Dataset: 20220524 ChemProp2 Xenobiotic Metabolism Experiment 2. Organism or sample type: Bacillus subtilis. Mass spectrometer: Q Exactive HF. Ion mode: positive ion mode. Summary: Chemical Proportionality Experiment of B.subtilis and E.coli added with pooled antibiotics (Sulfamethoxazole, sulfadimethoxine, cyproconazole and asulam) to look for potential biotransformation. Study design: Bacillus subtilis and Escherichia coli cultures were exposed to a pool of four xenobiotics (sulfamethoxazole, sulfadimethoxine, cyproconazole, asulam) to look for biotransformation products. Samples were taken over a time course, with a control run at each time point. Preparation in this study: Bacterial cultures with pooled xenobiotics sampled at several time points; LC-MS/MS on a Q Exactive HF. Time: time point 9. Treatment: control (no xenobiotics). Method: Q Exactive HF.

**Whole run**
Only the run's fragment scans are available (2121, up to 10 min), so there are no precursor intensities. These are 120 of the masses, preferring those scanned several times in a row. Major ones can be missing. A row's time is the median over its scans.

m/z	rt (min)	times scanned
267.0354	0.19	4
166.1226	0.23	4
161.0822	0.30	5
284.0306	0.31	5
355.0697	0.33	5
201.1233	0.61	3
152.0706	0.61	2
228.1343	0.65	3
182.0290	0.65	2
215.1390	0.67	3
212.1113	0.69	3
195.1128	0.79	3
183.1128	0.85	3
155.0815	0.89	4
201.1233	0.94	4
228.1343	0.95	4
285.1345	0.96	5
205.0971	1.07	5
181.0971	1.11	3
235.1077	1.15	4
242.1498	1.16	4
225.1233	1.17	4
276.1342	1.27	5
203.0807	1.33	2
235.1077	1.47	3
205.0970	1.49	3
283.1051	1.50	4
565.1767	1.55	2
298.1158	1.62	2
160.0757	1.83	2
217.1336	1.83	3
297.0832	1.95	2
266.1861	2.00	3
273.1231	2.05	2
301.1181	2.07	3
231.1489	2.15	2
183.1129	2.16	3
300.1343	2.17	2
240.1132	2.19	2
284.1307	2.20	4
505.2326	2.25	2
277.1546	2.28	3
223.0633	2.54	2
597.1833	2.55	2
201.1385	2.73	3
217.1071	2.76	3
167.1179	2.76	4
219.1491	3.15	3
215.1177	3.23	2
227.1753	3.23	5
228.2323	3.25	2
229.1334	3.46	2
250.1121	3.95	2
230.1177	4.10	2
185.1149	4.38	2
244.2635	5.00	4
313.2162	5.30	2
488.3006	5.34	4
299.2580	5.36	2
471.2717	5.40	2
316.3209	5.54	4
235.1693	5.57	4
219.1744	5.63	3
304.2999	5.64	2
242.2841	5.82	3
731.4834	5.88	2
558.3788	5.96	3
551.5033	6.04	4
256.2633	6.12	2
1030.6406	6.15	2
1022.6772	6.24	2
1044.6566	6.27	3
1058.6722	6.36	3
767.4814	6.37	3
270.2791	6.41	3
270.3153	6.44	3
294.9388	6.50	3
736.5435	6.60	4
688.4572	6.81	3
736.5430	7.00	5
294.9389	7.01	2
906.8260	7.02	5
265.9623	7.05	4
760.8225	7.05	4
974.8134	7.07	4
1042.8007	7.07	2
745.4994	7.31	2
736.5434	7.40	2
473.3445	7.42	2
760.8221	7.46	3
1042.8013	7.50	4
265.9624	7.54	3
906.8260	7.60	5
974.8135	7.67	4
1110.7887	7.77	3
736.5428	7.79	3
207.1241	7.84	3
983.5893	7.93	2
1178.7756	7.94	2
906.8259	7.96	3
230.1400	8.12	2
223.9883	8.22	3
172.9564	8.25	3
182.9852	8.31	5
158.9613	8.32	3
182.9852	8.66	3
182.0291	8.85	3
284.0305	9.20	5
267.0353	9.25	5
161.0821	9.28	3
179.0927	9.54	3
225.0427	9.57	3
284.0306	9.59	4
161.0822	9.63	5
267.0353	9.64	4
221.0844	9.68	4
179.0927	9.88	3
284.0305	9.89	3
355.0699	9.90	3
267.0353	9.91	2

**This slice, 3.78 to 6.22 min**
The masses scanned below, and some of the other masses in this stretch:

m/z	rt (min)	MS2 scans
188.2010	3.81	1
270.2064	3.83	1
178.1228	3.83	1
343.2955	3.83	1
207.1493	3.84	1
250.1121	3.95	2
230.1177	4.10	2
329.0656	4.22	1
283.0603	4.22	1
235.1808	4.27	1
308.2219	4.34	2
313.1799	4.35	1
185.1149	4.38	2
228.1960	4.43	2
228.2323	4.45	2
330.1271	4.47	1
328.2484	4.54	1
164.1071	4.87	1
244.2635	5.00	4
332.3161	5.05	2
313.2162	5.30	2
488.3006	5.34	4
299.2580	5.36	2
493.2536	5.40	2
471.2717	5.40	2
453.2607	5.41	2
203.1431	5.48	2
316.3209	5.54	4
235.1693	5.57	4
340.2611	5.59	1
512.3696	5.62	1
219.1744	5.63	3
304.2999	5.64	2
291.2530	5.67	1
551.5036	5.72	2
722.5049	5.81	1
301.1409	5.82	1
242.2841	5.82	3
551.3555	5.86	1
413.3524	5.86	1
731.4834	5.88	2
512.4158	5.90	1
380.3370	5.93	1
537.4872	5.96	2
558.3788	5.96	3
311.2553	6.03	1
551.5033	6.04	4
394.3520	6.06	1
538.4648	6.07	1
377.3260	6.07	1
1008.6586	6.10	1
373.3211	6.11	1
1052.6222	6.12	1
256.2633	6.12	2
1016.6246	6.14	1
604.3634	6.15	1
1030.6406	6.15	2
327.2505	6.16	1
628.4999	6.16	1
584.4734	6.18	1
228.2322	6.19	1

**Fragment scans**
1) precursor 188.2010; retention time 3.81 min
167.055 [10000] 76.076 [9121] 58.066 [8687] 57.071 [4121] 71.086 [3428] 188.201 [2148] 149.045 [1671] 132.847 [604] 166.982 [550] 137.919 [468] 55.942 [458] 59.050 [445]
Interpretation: Ion C11H26NO+, likely [M+H]+ of C11H25NO; structure open. (p = 0.99).
Annotated peaks: 57.071 = C4H9+; 58.066 = C3H8N+; 59.050 = C3H7O+; 71.086 = C5H11+; 76.076 = C3H10NO+; 188.201 = C11H26NO+ precursor
Structure candidates for C11H25NO [M+H]+, most likely first: 26% CCCCC(CC)COCCCN; 12% 3-(octan-3-ylamino)propan-1-ol, CCCCCC(CC)NCCCO; 9% CCCCCC(CC)NCC(C)O (in silico); 53% not listed

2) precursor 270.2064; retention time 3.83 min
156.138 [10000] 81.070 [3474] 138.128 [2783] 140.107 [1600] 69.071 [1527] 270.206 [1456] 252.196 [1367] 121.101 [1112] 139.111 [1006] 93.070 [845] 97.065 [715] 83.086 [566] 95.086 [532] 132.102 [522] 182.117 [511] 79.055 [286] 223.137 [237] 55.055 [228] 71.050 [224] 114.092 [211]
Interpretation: Ion formula C15H28NO3+; adduct and structure open. (p = 1.00).
Annotated peaks: 69.071 = C5H9+; 81.070 = C6H9+; 83.086 = C6H11+; 93.070 = C7H9+; 95.086 = C7H11+; 97.065 = C6H9O+; 121.101 = C9H13+; 132.102 = C6H14NO2+; 138.128 = C9H16N+; 139.111 = C9H15O+; 140.107 = C8H14NO+; 156.138 = C9H18NO+; 182.117 = C10H16NO2+ (C5H12O lost); 252.196 = C15H26NO2+ (H2O lost); 270.206 = C15H28NO3+ precursor

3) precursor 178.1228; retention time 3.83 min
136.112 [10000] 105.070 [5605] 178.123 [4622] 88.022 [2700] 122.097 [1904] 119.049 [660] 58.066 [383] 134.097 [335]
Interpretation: Ion C11H16NO+, likely [M+H]+ of C11H15NO; structure open. (p = 0.96). Class: Benzene and substituted derivatives.
Annotated peaks: 105.070 = C8H9+ (C3H7NO lost); 119.049 = C8H7O+ (C3H9N lost); 122.097 = C8H12N+ (C3H4O lost); 136.112 = C9H14N+ (C2H2O lost); 178.123 = C11H16NO+ precursor

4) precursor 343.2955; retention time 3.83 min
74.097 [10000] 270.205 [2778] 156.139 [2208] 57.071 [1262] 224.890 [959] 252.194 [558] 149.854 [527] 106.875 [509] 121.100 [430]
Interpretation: Ion formula C19H39N2O3+; adduct and structure open. (p = 0.99).
Annotated peaks: 57.071 = C4H9+; 74.097 = C4H12N+; 121.100 = C9H13+; 156.139 = C9H18NO+

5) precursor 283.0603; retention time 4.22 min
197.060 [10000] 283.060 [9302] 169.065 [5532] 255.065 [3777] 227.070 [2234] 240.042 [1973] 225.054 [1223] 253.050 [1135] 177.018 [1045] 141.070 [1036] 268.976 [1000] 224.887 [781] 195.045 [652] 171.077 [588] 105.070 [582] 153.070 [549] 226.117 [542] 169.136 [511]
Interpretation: Ion formula C16H11O5+; adduct and structure open. (p = 1.00).
Annotated peaks: 153.070 = C12H9+; 169.065 = C12H9O+; 177.018 = C9H5O4+; 195.045 = C13H7O2+ (C3H4O3 lost); 197.060 = C13H9O2+ (C3H2O3 lost); 225.054 = C14H9O3+ (C2H2O2 lost); 227.070 = C14H11O3+ (C2O2 lost); 240.042 = C14H8O4+•; 253.050 = C15H9O4+ (CH2O lost); 255.065 = C15H11O4+ (CO lost); 283.060 = C16H11O5+ precursor

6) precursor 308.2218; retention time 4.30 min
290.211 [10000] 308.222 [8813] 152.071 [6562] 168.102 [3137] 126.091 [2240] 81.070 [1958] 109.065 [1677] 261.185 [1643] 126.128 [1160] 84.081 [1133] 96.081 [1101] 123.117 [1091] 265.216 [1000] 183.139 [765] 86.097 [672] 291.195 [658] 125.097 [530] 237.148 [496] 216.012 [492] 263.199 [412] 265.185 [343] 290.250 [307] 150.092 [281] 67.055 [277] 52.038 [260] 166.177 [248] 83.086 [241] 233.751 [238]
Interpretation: Ion C18H30NO3+, likely [M+H]+ of C18H29NO3; structure open. (p = 0.86).
Annotated peaks: 81.070 = C6H9+; 84.081 = C5H10N+; 86.097 = C5H12N+; 96.081 = C6H10N+; 109.065 = C7H9O+; 123.117 = C9H15+; 125.097 = C8H13O+; 126.091 = C7H12NO+; 126.128 = C8H16N+; 152.071 = C8H10NO2+; 168.102 = C9H14NO2+; 183.139 = C11H19O2+; 237.148 = C14H21O3+ (C4H9N lost); 261.185 = C17H25O2+ (CH5NO lost); 265.216 = C17H29O2+ (HNCO lost); 290.211 = C18H28NO2+ (H2O lost); 291.195 = C18H27O3+ (NH3 lost); 308.222 = C18H30NO3+ precursor

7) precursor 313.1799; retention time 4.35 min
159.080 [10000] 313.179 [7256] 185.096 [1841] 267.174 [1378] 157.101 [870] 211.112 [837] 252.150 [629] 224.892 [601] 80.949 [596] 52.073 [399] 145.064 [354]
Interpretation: Ion formula C20H25O3+; adduct and structure open. (p = 1.00). Class: Prenol lipids.
Annotated peaks: 157.101 = C12H13+; 159.080 = C11H11O+; 185.096 = C13H13O+; 211.112 = C15H15O+; 267.174 = C19H23O+ (CH2O2 lost); 313.179 = C20H25O3+ precursor

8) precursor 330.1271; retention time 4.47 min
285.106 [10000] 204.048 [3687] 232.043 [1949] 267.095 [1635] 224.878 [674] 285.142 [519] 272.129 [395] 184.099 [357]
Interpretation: Tentative composition C17H20N3O2S+. (p = 0.61).
Annotated peaks: 204.048 = C11H10NOS+; 232.043 = C12H10NO2S+ (C5H10N2 lost); 267.095 = C16H15N2S+ (CH5NO2 lost); 285.106 = C16H17N2OS+ (CH3NO lost)
Structure candidates for C17H19N3O2S [M+H]+, most likely first: 13% CC(C)C(NC(=O)c1cccc(Sc2ccccc2)n1)C(N)=O (in silico); 87% not listed

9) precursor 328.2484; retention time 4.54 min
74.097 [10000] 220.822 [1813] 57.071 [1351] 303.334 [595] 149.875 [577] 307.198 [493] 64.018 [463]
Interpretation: Ion formula C18H34NO4+; adduct and structure open. (p = 0.93).
Annotated peaks: 57.071 = C4H9+; 64.018 = C4H2N+; 74.097 = C4H12N+

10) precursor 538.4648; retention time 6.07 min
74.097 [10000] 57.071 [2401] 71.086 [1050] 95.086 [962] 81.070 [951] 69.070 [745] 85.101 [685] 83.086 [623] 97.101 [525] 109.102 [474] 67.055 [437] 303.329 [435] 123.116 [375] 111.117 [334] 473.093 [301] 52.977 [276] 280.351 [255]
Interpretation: By mass alone: 97.101 C7H13+, 95.086 C7H11+, 85.101 C6H13+, 83.086 C6H11+, 81.070 C6H9+, 74.097 C4H12N+, 71.086 C5H11+, 69.070 C5H9+. Ranked ion formulas (unconfirmed): C33H64NO2S+, score 0.41. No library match.

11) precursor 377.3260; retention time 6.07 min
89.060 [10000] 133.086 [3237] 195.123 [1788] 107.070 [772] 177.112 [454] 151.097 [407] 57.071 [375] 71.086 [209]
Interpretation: Tentatively 2-[2-[2-(2-tridecoxyethoxy)ethoxy]ethoxy]ethanol, CCCCCCCCCCCCCOCCOCCOCCOCCO or a related isomer (C21H44O5, [M+H]+). (p = 0.57). Class: Organooxygen compounds.
Annotated peaks: 107.070 = C4H11O3+; 151.097 = C6H15O4+; 195.123 = C8H19O5+

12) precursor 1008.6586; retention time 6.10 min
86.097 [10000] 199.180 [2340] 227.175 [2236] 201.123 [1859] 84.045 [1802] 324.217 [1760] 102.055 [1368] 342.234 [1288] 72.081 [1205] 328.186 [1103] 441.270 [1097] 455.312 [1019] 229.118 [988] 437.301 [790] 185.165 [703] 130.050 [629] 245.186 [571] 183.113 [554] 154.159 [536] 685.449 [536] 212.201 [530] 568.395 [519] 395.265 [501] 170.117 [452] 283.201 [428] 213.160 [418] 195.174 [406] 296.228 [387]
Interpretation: Ion C51H90N7O13+, likely [M+H]+ of C51H89N7O13; structure open. (p = 0.99). Class: Peptidomimetics.
Annotated peaks: 72.081 = C4H10N+; 84.045 = C4H6NO+; 86.097 = C5H12N+; 102.055 = C4H8NO2+; 130.050 = C5H8NO3+; 154.159 = C10H20N+; 170.117 = C9H16NO2+; 183.113 = C9H15N2O2+; 185.165 = C10H21N2O+; 195.174 = C13H23O+; 199.180 = C11H23N2O+; 201.123 = C9H17N2O3+; 212.201 = C13H26NO+; 213.160 = C11H21N2O2+; 227.175 = C12H23N2O2+; 229.118 = C10H17N2O4+; 245.186 = C12H25N2O3+; 283.201 = C15H27N2O3+; 324.217 = C18H30NO4+; 328.186 = C15H26N3O5+; 342.234 = C26H30+•; 437.301 = C24H41N2O5+; 455.312 = C24H43N2O6+; 568.395 = C30H54N3O7+

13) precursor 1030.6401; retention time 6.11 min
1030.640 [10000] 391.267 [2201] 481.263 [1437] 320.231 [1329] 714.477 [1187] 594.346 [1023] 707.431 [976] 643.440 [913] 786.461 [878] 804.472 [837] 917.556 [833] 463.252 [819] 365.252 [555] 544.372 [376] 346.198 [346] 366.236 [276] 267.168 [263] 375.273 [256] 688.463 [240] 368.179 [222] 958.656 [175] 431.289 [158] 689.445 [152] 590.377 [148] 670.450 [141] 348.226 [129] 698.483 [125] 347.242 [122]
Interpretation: Appears at about the same time as scan 12, and the two masses fit one molecule, C51H89N7O13, as [M+H]+ there and [M+Na]+ here. The ion is then C51H89N7NaO13+.
Annotated peaks: 347.242 = C17H32N4NaO2+; 348.226 = C17H31N3NaO3+; 917.556 = C45H78N6NaO12+; 958.656 = C49H89N7NaO10+ (C2O3 lost); 1030.640 = C51H89N7NaO13+ precursor
Structure candidates for C51H89N7O13 [M+Na]+, most likely first: 17% Surfactin A, CC(C)CCCCCCCC1CC(=O)NC(CCC(=O)O)C(=O)NC(CC(C)C)C(=O)NC(CC(C)C)C(=O)NC(C(C)C)C(=O)NC(CC(=O)O)C(=O)NC(CC(C)C)C(=O)NC(CC(C)C)C(=O)O1; 8% CCC(C)C1NC(=O)C(CC(C)C)NC(=O)C(CC(=O)O)NC(=O)C(C(C)C)NC(=O)C(CC(C)C)NC(=O)C(CC(C)C)NC(=O)C(CCC(=O)O)NC(=O)CC(CCCCCCCC(C)C)OC1=O; 8% CCC(C)CCCCCCC1CC(=O)NC(CCC(=O)O)C(=O)NC(CC(C)C)C(=O)NC(CC(C)C)C(=O)NC(C(C)C)C(=O)NC(CC(=O)O)C(=O)NC(CC(C)C)C(=O)NC(CC(C)C)C(=O)O1; 6% CCC(C)CCCCCCC1CC(=O)NC(CCC(=O)O)C(=O)NC(CC(C)C)C(=O)NC(CC(C)C)C(=O)NC(C(C)C)C(=O)NC(CC(=O)O)C(=O)NC(CC(C)C)C(=O)NC(C(C)CC)C(=O)O1; 3% Gageostatin C, CCC(C)CC(C)CCCC=CC(=O)NC(CCC(=O)O)C(=O)NC(CC(C)C)C(=O)NC(CC(C)C)C(=O)NC(C(=O)NC(CC(=O)O)C(=O)NC(CC(C)C)C(=O)NC(CC(C)C)C(=O)O)C(C)C; 58% not listed

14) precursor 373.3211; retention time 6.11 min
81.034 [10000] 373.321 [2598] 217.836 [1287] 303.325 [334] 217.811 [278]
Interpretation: Tentative composition C24H41N2O+. Another ion of the same compound would help confirm this. (p = 0.55).
Annotated peaks: 81.034 = C5H5O+; 373.321 = C24H41N2O+ precursor

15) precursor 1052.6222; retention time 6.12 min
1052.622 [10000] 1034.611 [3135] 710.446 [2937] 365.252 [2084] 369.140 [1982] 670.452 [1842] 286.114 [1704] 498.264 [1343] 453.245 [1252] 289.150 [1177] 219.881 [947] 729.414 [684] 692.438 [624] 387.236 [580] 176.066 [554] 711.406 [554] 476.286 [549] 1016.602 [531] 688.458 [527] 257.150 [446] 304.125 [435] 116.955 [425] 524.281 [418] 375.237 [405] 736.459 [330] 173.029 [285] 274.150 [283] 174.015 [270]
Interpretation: Comes out with scan 12, and the two masses fit one molecule, C51H89N7O13, as [M+H]+ there and [M+2Na-H]+ here. Without that clue: Losses from the precursor: H2O to 1034.611, 2 H2O to 1016.602. Formula: undetermined. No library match.

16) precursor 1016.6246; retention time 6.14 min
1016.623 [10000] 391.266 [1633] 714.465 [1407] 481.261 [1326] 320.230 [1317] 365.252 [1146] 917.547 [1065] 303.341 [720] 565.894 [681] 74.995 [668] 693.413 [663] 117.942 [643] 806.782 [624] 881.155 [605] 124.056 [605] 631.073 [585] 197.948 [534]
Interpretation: Tentative composition C50H87N7NaO13+. (p = 0.65).
Annotated peaks: 74.995 = C2N2Na+; 391.266 = C16H35N6O5+; 1016.623 = C50H87N7NaO13+ precursor

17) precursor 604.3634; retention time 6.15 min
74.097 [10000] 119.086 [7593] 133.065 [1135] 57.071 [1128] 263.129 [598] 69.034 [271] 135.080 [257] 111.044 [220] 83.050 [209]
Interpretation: Ranked ion formulas (unconfirmed): C37H50NO6+, score 0.75. If C37H50NO6+: peaks explained: 263.129 C15H19O4+, 133.065 C9H9O+, 119.086 C9H11+, 74.097 C4H12N+, 57.071 C4H9+. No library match.

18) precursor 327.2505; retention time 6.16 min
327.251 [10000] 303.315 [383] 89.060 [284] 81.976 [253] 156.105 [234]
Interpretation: Ion formula C17H36NaO4+; adduct and structure open. Another ion of the same compound would help confirm this.

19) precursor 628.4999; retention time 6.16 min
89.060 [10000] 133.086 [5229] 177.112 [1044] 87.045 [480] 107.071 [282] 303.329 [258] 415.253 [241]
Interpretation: Tentatively CCCCCCCCCCCCCCOCCOCCOCCOCCOCCOCCOCCOCCOCCO or a related isomer (C32H66O10, [M+NH4]+). (p = 0.66). Class: Organooxygen compounds.
Annotated peaks: 87.045 = C4H7O2+; 89.060 = C4H9O2+; 133.086 = C6H13O3+; 177.112 = C8H17O4+

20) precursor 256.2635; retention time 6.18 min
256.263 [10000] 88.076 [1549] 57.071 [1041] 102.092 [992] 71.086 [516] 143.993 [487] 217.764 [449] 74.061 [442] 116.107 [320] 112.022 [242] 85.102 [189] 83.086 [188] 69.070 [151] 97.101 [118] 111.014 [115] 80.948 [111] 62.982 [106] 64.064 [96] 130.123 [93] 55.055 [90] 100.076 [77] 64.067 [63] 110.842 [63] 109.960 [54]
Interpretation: Likely Palmitamide, CCCCCCCCCCCCCCCC(N)=O or a close isomer (C16H33NO, [M+H]+). (p = 0.86). Class: Fatty Acyls.
Annotated peaks: 55.055 = C4H7+; 57.071 = C4H9+; 69.070 = C5H9+; 71.086 = C5H11+; 74.061 = C3H8NO+; 83.086 = C6H11+; 85.102 = C6H13+; 88.076 = C4H10NO+; 97.101 = C7H13+; 100.076 = C5H10NO+; 102.092 = C5H12NO+; 116.107 = C6H14NO+; 130.123 = C7H16NO+; 256.263 = C16H34NO+ precursor

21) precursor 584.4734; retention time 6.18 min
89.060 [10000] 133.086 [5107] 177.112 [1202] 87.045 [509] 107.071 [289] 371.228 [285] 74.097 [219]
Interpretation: Tentatively CCCCCCCCCCCCCCOCCOCCOCCOCCOCCOCCOCCOCCO or a related isomer (C30H62O9, [M+NH4]+). (p = 0.60). Class: Organooxygen compounds.
Annotated peaks: 87.045 = C4H7O2+; 89.060 = C4H9O2+; 133.086 = C6H13O3+; 177.112 = C8H17O4+

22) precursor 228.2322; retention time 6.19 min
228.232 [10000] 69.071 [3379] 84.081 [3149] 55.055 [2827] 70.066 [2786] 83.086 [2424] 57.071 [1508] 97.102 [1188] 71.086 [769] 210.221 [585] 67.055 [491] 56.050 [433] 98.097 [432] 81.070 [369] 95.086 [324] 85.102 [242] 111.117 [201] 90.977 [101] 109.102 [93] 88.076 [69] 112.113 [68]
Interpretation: Ion C14H30NO+, likely [M+H]+ of C14H29NO; structure open. (p = 0.87).
Annotated peaks: 55.055 = C4H7+; 56.050 = C3H6N+; 57.071 = C4H9+; 67.055 = C5H7+; 69.071 = C5H9+; 70.066 = C4H8N+; 71.086 = C5H11+; 81.070 = C6H9+; 83.086 = C6H11+; 84.081 = C5H10N+; 85.102 = C6H13+; 95.086 = C7H11+; 97.102 = C7H13+; 98.097 = C6H12N+; 111.117 = C8H15+; 210.221 = C14H28N+ (H2O lost); 228.232 = C14H30NO+ precursor

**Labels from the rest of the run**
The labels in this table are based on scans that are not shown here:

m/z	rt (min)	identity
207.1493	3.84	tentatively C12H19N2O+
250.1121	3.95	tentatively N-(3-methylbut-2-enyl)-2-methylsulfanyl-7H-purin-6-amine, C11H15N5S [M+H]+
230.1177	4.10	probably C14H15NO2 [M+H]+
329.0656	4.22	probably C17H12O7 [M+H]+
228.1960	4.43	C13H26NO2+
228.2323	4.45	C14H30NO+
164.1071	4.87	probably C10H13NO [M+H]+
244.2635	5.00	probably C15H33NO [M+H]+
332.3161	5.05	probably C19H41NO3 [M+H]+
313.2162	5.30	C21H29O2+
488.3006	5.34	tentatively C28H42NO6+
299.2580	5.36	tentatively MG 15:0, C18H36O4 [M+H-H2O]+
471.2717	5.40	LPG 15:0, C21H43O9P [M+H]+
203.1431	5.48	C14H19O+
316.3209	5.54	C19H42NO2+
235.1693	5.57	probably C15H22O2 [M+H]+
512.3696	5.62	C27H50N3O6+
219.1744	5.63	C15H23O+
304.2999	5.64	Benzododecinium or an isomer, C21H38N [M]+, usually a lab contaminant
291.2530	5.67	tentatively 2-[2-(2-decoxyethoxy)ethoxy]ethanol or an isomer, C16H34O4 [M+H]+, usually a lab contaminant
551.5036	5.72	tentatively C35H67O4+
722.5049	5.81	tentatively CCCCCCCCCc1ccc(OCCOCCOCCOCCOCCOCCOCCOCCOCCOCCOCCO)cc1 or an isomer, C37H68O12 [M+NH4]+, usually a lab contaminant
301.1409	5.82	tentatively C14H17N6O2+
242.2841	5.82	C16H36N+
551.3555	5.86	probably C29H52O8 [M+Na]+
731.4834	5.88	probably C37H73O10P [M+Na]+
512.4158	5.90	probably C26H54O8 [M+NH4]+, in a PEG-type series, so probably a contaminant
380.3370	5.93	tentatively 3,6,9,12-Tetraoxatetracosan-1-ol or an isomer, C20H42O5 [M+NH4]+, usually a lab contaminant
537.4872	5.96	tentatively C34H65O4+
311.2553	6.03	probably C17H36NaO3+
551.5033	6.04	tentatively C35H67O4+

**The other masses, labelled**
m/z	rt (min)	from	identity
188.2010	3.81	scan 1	probably C11H25NO [M+H]+
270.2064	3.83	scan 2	C15H28NO3+
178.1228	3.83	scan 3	probably C11H15NO [M+H]+
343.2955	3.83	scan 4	C19H39N2O3+
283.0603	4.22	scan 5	C16H11O5+
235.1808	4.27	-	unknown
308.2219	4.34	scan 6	probably C18H29NO3 [M+H]+
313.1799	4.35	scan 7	C20H25O3+
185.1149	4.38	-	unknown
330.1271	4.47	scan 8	tentatively C17H20N3O2S+
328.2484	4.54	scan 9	C18H34NO4+
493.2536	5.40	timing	probably [M+Na]+ of the molecule that gives 471.2717 (LPG 15:0)
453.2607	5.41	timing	probably [M+H-H2O]+ of the molecule that gives 471.2717 (LPG 15:0)
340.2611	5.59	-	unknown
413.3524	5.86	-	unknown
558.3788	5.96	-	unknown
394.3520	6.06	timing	probably [M+NH4]+ of the molecule that gives 377.3260 (C21H44O5), usually a lab contaminant
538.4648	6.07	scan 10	unknown
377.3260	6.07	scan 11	tentatively 2-[2-[2-(2-tridecoxyethoxy)ethoxy]ethoxy]ethanol or an isomer, C21H44O5 [M+H]+, usually a lab contaminant
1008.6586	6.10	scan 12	probably C51H89N7O13 [M+H]+
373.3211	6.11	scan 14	tentatively C24H41N2O+
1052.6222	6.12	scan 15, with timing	probably [M+2Na-H]+ of the molecule that gives 1008.6586 (C51H89N7O13)
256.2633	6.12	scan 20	likely Palmitamide or an isomer, C16H33NO [M+H]+, usually a lab contaminant
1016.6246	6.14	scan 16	tentatively C50H87N7NaO13+
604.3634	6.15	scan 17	unknown
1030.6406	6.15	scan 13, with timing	probably [M+Na]+ of the molecule that gives 1008.6586 (C51H89N7O13)
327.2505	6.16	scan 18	probably C17H36NaO4+
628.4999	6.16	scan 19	tentatively CCCCCCCCCCCCCCOCCOCCOCCOCCOCCOCCOCCOCCOCCO or an isomer, C32H66O10 [M+NH4]+, usually a lab contaminant
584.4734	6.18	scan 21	tentatively CCCCCCCCCCCCCCOCCOCCOCCOCCOCCOCCOCCOCCO or an isomer, C30H62O9 [M+NH4]+, usually a lab contaminant
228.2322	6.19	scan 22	probably C14H29NO [M+H]+

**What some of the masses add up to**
- At 5.40 min, 3 masses probably come from one molecule, LPG 15:0 (C21H43O9P): 471.2717 [M+H]+, 493.2536 [M+Na]+ and 453.2607 [M+H-H2O]+.
- At 6.07 min, 2 masses probably come from one molecule, tentatively 2-[2-[2-(2-tridecoxyethoxy)ethoxy]ethoxy]ethanol or an isomer (C21H44O5), usually a lab contaminant: 377.3260 [M+H]+ and 394.3520 [M+NH4]+.
- At 6.10 min, 3 masses probably come from one molecule, C51H89N7O13: 1008.6586 [M+H]+, 1030.6406 [M+Na]+ and 1052.6222 [M+2Na-H]+.